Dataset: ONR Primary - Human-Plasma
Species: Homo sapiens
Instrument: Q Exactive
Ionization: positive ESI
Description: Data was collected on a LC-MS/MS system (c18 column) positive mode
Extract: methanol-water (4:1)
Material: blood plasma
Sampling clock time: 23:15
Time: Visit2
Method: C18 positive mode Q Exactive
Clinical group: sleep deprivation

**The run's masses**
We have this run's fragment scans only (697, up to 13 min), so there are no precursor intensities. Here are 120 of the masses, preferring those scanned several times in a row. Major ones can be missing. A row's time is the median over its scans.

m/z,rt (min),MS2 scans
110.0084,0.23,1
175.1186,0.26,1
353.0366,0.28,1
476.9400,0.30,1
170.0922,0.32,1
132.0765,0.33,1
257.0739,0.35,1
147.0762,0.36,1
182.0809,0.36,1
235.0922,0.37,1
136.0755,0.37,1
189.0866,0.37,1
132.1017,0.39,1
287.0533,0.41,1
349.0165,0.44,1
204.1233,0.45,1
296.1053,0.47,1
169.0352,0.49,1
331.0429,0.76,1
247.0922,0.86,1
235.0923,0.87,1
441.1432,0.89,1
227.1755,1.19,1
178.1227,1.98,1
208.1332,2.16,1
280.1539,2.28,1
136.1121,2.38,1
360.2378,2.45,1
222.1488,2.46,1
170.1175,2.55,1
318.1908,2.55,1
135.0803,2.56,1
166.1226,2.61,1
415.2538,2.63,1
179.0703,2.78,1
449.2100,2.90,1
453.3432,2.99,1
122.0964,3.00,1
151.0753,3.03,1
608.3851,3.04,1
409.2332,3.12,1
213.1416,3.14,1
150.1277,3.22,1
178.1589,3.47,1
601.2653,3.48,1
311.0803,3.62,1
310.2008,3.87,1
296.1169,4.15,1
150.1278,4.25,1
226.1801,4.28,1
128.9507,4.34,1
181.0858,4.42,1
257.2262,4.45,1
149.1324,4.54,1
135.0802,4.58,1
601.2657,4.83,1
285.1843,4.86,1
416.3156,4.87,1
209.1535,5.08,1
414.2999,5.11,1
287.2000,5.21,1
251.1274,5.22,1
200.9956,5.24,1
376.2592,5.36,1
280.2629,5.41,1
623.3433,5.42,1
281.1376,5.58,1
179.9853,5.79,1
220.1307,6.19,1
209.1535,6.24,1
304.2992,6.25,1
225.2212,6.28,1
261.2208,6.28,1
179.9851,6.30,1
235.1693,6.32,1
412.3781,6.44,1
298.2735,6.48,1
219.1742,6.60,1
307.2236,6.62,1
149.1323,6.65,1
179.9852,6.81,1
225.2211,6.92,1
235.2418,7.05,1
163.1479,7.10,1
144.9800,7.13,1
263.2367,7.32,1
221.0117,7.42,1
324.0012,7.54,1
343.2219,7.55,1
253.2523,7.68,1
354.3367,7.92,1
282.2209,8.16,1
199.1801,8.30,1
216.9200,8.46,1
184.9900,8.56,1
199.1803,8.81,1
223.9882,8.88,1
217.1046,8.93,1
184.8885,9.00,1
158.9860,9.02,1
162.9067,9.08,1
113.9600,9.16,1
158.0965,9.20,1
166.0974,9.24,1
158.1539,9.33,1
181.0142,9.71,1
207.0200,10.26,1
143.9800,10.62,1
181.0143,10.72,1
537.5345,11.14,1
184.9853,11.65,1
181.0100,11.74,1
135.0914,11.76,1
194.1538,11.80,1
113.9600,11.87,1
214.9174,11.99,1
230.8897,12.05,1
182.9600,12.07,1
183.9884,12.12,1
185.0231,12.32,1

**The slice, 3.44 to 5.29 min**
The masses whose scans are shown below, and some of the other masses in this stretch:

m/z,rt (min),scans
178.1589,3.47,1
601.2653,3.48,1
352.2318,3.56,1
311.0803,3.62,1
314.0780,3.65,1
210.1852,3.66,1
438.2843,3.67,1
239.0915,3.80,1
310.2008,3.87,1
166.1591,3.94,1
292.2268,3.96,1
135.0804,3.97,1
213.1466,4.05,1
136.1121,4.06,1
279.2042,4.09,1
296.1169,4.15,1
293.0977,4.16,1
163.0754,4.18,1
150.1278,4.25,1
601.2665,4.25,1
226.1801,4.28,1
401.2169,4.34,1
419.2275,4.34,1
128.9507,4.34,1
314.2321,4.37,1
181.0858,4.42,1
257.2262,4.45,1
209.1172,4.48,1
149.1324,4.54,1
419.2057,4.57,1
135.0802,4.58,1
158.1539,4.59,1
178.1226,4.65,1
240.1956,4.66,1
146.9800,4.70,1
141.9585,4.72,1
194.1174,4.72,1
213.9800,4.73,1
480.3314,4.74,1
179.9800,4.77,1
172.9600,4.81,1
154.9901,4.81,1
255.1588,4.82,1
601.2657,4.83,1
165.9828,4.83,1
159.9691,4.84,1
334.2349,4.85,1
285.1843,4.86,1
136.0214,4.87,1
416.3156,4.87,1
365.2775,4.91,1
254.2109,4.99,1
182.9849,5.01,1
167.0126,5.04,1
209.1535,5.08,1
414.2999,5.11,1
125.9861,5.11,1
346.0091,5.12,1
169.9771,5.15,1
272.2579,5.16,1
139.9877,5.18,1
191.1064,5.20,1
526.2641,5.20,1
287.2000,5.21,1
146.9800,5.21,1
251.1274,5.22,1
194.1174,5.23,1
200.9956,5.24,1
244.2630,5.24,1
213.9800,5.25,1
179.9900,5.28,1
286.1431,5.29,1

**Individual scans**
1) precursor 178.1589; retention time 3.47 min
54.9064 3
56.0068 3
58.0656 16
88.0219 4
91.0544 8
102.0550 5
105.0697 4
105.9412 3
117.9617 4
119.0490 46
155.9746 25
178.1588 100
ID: Ion formula probably C12H20N+.

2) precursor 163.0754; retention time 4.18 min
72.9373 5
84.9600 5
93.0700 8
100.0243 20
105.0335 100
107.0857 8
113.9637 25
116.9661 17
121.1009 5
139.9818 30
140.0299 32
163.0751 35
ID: Ion formula C10H11O2+; adduct and structure open.

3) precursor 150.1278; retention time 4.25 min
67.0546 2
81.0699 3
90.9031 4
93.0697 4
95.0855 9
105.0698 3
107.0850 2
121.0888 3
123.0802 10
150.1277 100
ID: Ion formula C10H16N+; adduct and structure open. Confidence 0.96.
Peaks: 67.0546 = C5H7+ loss of C5H9N | 81.0699 = C6H9+ loss of C4H7N | 93.0697 = C7H9+ loss of C3H7N | 95.0855 = C7H11+ loss of C3H5N | 105.0698 = C8H9+ loss of C2H7N | 107.0850 = C8H11+ loss of C2H5N | 121.0888 = C8H11N+• | 150.1277 = C10H16N+ precursor

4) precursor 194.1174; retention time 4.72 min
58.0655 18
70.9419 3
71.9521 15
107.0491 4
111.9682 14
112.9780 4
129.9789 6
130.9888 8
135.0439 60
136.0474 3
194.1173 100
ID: C11H16NO2+; most likely C11H16NO2 as [M]+. No structure assigned. Confidence 0.81.
Chance of each structure for C11H16NO2 [M]+: (4-carboxyphenyl)methyl-trimethylazanium, C[N+](C)(C)Cc1ccc(C(=O)O)cc1: 0.48 | (3-carboxyphenyl)methyl-trimethylazanium, C[N+](C)(C)Cc1cccc(C(=O)O)c1: 0.03 | other: 0.49
Peaks: 58.0655 = C3H8N+ | 107.0491 = C7H7O+ loss of C4H9NO | 135.0439 = C8H7O2+ loss of C3H9N | 194.1173 = C11H16NO2+ precursor

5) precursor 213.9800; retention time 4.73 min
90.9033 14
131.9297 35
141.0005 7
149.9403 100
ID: Likely inorganic or metal-containing ion. Confidence 0.80.

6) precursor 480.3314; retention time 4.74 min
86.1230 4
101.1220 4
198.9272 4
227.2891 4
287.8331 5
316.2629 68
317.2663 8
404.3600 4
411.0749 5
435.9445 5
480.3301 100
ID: Ion formula probably C27H46NO6+. This scan alone may not settle the call. Confidence 0.90.
Peaks: 316.2629 = C21H34NO+ | 480.3301 = C27H46NO6+ precursor

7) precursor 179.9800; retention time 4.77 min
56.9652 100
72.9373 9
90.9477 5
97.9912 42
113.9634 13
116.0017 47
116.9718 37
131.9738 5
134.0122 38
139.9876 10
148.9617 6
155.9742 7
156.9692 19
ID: Likely inorganic or metal-containing ion. Confidence 0.80.

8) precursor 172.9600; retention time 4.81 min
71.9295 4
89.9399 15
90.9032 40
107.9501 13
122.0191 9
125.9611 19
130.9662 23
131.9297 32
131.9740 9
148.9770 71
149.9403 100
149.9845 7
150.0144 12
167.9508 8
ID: Likely inorganic or metal-containing ion. Confidence 0.80.

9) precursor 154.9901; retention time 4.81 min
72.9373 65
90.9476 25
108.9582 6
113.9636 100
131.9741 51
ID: Likely inorganic or metal-containing ion. Confidence 0.80.

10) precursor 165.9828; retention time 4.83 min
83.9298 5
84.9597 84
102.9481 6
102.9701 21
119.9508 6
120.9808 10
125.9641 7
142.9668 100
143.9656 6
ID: Likely inorganic or metal-containing ion. Confidence 0.80.

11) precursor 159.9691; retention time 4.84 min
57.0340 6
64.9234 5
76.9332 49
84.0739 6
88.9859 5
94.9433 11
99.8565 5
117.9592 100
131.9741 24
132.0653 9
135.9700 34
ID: Likely inorganic or metal-containing ion. Confidence 0.80.

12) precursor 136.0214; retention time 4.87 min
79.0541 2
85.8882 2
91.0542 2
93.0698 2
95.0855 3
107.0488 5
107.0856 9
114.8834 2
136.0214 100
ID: Ion formula probably C7H6NS+. This scan alone may not settle the call.

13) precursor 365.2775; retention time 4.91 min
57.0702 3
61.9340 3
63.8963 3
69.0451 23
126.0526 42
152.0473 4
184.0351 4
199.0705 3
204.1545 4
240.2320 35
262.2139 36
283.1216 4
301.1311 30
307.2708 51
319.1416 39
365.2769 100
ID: [M+Na]+ of C19H38N2O3; probably Lauramidopropyl betaine, CCCCCCCCCCCC(=O)NCCC[N+](C)(C)CC(=O)[O-] or a near isomer. Confidence 0.88. Likely class: Carboxylic acids and derivatives.
Peaks: 57.0702 = C4H9+ | 69.0451 = C3H5N2+ | 126.0526 = C4H9NNaO2+ | 240.2320 = C15H30NO+ | 262.2139 = C15H29NNaO+ | 307.2708 = C17H36N2NaO+ loss of C2H2O2 | 365.2769 = C19H38N2NaO3+ precursor

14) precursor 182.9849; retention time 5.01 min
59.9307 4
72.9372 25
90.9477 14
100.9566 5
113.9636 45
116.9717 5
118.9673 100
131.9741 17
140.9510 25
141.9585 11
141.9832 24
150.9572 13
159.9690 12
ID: Likely inorganic or metal-containing ion. Confidence 0.80.

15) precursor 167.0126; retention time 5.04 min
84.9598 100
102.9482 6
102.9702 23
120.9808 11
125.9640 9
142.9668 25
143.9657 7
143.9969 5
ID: Likely inorganic or metal-containing ion. Confidence 0.80.

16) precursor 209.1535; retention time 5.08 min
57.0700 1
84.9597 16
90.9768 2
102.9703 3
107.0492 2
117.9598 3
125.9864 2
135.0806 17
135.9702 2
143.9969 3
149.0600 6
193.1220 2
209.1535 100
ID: C13H21O2+; most likely C13H20O2 as [M+H]+. No structure assigned.

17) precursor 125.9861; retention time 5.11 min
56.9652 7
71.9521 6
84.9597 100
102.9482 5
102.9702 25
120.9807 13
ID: Probably not a sample metabolite as such: calcium adduct ion, CaC3H4NO2+. Confidence 0.65.

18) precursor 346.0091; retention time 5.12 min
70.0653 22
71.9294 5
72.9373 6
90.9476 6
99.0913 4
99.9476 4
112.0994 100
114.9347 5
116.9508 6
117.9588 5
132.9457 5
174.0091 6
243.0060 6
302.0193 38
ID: Neutral losses: CO2 to 302.0193. By mass alone: 70.0653 C4H8N+. Often a marker: 70.0653 (proline immonium); isomers are possible.

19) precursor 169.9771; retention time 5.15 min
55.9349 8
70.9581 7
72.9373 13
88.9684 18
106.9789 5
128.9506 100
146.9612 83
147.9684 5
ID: Likely inorganic or metal-containing ion. Confidence 0.80.

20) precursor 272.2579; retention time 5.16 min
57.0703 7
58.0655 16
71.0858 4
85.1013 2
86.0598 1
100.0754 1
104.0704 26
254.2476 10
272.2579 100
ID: [M+H]+ of C16H33NO2; probably 2-(Dodecyldimethylammonio)acetate, CCCCCCCCCCCC[N+](C)(C)CC(=O)[O-] or a near isomer. Confidence 0.81. Likely class: Carboxylic acids and derivatives.
Peaks: 57.0703 = C4H9+ | 58.0655 = C3H8N+ | 71.0858 = C5H11+ | 85.1013 = C6H13+ | 86.0598 = C4H8NO+ | 100.0754 = C5H10NO+ | 104.0704 = C4H10NO2+ | 254.2476 = C16H32NO+ loss of H2O | 272.2579 = C16H34NO2+ precursor

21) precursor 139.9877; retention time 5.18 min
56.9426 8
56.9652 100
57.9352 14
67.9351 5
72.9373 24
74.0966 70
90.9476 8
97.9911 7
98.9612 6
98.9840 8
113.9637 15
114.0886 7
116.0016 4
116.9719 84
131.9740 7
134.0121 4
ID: Likely inorganic or metal-containing ion. Confidence 0.80.

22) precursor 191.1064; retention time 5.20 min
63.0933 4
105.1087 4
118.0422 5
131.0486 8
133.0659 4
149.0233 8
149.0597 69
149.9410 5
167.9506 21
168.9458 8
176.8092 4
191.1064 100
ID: Ion formula C12H15O2+; adduct and structure open. This scan alone may not settle the call. Confidence 0.98.
Chance of each structure for C12H14O2 [M+H]+: Isopropyl cinnamate, CC(C)OC(=O)C=Cc1ccccc1: 0.32 | Propyl cinnamate, CCCOC(=O)C=Cc1ccccc1: 0.15 | 3-[4-(methylethyl)phenyl]prop-2-enoic acid, CC(C)c1ccc(C=CC(=O)O)cc1: 0.03 | other: 0.50
Peaks: 131.0486 = C9H7O+ loss of C3H8O | 149.0597 = C9H9O2+ loss of C3H6 | 191.1064 = C12H15O2+ precursor

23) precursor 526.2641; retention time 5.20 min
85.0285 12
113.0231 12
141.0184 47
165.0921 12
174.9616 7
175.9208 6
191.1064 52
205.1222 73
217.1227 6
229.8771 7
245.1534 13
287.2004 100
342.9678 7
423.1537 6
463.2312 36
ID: C26H40NO10+; most likely C26H36O10 as [M+NH4]+. No structure assigned. Confidence 0.85. Likely class: Prenol lipids.
Peaks: 85.0285 = C4H5O2+ | 113.0231 = C5H5O3+ | 141.0184 = C6H5O4+ | 191.1064 = C12H15O2+ | 205.1222 = C13H17O2+ | 217.1227 = C14H17O2+ | 245.1534 = C16H21O2+ | 287.2004 = C19H27O2+ | 463.2312 = C25H35O8+ loss of CH5NO2

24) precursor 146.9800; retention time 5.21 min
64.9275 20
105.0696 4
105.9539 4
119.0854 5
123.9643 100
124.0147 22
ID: Likely inorganic or metal-containing ion. This scan alone may not settle the call. Confidence 0.78.

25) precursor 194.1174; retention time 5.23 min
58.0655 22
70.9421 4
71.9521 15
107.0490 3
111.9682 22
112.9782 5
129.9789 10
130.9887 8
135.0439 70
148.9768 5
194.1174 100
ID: C11H16NO2+; most likely C11H16NO2 as [M]+. No structure assigned. Confidence 0.81.
Chance of each structure for C11H16NO2 [M]+: (4-carboxyphenyl)methyl-trimethylazanium, C[N+](C)(C)Cc1ccc(C(=O)O)cc1: 0.48 | (3-carboxyphenyl)methyl-trimethylazanium, C[N+](C)(C)Cc1cccc(C(=O)O)c1: 0.03 | other: 0.49
Peaks: 58.0655 = C3H8N+ | 107.0490 = C7H7O+ loss of C4H9NO | 135.0439 = C8H7O2+ loss of C3H9N | 194.1174 = C11H16NO2+ precursor

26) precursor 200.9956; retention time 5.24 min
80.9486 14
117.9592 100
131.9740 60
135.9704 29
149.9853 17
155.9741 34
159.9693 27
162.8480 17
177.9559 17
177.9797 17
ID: Likely inorganic or metal-containing ion. Confidence 0.80.

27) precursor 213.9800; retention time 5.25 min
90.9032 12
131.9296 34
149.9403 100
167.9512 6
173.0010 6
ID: Likely inorganic or metal-containing ion. Confidence 0.80.

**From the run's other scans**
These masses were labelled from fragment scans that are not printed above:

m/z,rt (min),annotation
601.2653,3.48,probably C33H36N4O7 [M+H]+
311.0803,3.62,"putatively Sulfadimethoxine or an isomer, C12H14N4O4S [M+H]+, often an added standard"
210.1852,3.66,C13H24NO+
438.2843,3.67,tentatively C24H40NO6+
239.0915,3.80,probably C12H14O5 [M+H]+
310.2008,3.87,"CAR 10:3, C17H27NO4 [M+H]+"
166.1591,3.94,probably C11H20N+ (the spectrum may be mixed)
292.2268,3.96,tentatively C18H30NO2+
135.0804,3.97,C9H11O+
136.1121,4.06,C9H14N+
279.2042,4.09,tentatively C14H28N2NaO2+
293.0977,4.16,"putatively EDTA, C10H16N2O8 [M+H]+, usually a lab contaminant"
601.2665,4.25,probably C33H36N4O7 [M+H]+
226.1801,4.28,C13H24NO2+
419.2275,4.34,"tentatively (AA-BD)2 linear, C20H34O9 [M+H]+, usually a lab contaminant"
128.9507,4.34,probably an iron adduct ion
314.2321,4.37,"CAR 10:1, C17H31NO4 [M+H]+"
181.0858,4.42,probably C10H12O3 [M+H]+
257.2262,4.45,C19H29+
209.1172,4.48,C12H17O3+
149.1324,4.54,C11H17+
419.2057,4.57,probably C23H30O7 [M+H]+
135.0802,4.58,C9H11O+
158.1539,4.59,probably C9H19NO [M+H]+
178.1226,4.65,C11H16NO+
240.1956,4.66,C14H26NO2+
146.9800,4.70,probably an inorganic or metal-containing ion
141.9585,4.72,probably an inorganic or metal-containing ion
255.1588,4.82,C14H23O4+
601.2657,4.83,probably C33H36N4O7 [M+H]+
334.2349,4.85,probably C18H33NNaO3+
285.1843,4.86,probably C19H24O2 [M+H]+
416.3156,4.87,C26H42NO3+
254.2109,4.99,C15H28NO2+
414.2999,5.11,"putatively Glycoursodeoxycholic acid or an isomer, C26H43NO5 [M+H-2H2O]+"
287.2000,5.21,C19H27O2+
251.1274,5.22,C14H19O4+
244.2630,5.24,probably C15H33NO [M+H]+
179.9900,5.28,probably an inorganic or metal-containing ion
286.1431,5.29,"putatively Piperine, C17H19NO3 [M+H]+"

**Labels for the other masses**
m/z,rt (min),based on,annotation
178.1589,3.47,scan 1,tentatively C12H20N+
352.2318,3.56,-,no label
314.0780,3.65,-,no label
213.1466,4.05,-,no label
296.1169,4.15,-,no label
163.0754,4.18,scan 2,probably C10H11O2+
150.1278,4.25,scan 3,C10H16N+
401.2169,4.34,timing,"probably [M+H-H2O]+ of the molecule that gives 419.2275 (tentatively (AA-BD)2 linear), usually a lab contaminant"
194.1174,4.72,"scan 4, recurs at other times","probably C11H16NO2 [M]+ (perhaps background, or a peak's tail)"
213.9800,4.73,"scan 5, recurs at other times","probably an inorganic or metal-containing ion (perhaps background, or a peak's tail)"
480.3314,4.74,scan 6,tentatively C27H46NO6+
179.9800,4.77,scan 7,probably an inorganic or metal-containing ion
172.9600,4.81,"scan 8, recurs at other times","probably an inorganic or metal-containing ion (perhaps background, or a peak's tail)"
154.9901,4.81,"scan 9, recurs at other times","probably an inorganic or metal-containing ion (perhaps background, or a peak's tail)"
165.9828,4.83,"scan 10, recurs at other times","probably an inorganic or metal-containing ion (perhaps background, or a peak's tail)"
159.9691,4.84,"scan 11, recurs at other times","probably an inorganic or metal-containing ion (perhaps background, or a peak's tail)"
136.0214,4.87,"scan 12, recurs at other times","tentatively C7H6NS+ (perhaps background, or a peak's tail)"
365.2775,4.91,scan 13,"likely Lauramidopropyl betaine or an isomer, C19H38N2O3 [M+Na]+, usually a lab contaminant"
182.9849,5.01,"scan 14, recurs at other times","probably an inorganic or metal-containing ion (perhaps background, or a peak's tail)"
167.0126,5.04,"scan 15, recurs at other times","probably an inorganic or metal-containing ion (perhaps background, or a peak's tail)"
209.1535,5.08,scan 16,probably C13H20O2 [M+H]+
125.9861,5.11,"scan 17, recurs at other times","probably a calcium adduct ion (perhaps background, or a peak's tail)"
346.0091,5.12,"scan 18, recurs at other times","no label (perhaps background, or a peak's tail)"
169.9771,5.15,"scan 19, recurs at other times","probably an inorganic or metal-containing ion (perhaps background, or a peak's tail)"
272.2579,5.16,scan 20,"likely 2-(Dodecyldimethylammonio)acetate or an isomer, C16H33NO2 [M+H]+, usually a lab contaminant"
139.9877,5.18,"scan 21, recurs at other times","probably an inorganic or metal-containing ion (perhaps background, or a peak's tail)"
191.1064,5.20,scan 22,probably C12H15O2+
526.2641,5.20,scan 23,probably C26H36O10 [M+NH4]+
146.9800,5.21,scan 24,probably an inorganic or metal-containing ion
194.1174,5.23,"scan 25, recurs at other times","probably C11H16NO2 [M]+ (perhaps background, or a peak's tail)"
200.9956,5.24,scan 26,probably an inorganic or metal-containing ion
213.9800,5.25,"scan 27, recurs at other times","probably an inorganic or metal-containing ion (perhaps background, or a peak's tail)"

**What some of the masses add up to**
- At 4.34 min, 2 masses probably come from one molecule, tentatively (AA-BD)2 linear (C20H34O9), usually a lab contaminant: 419.2275 [M+H]+ and 401.2169 [M+H-H2O]+.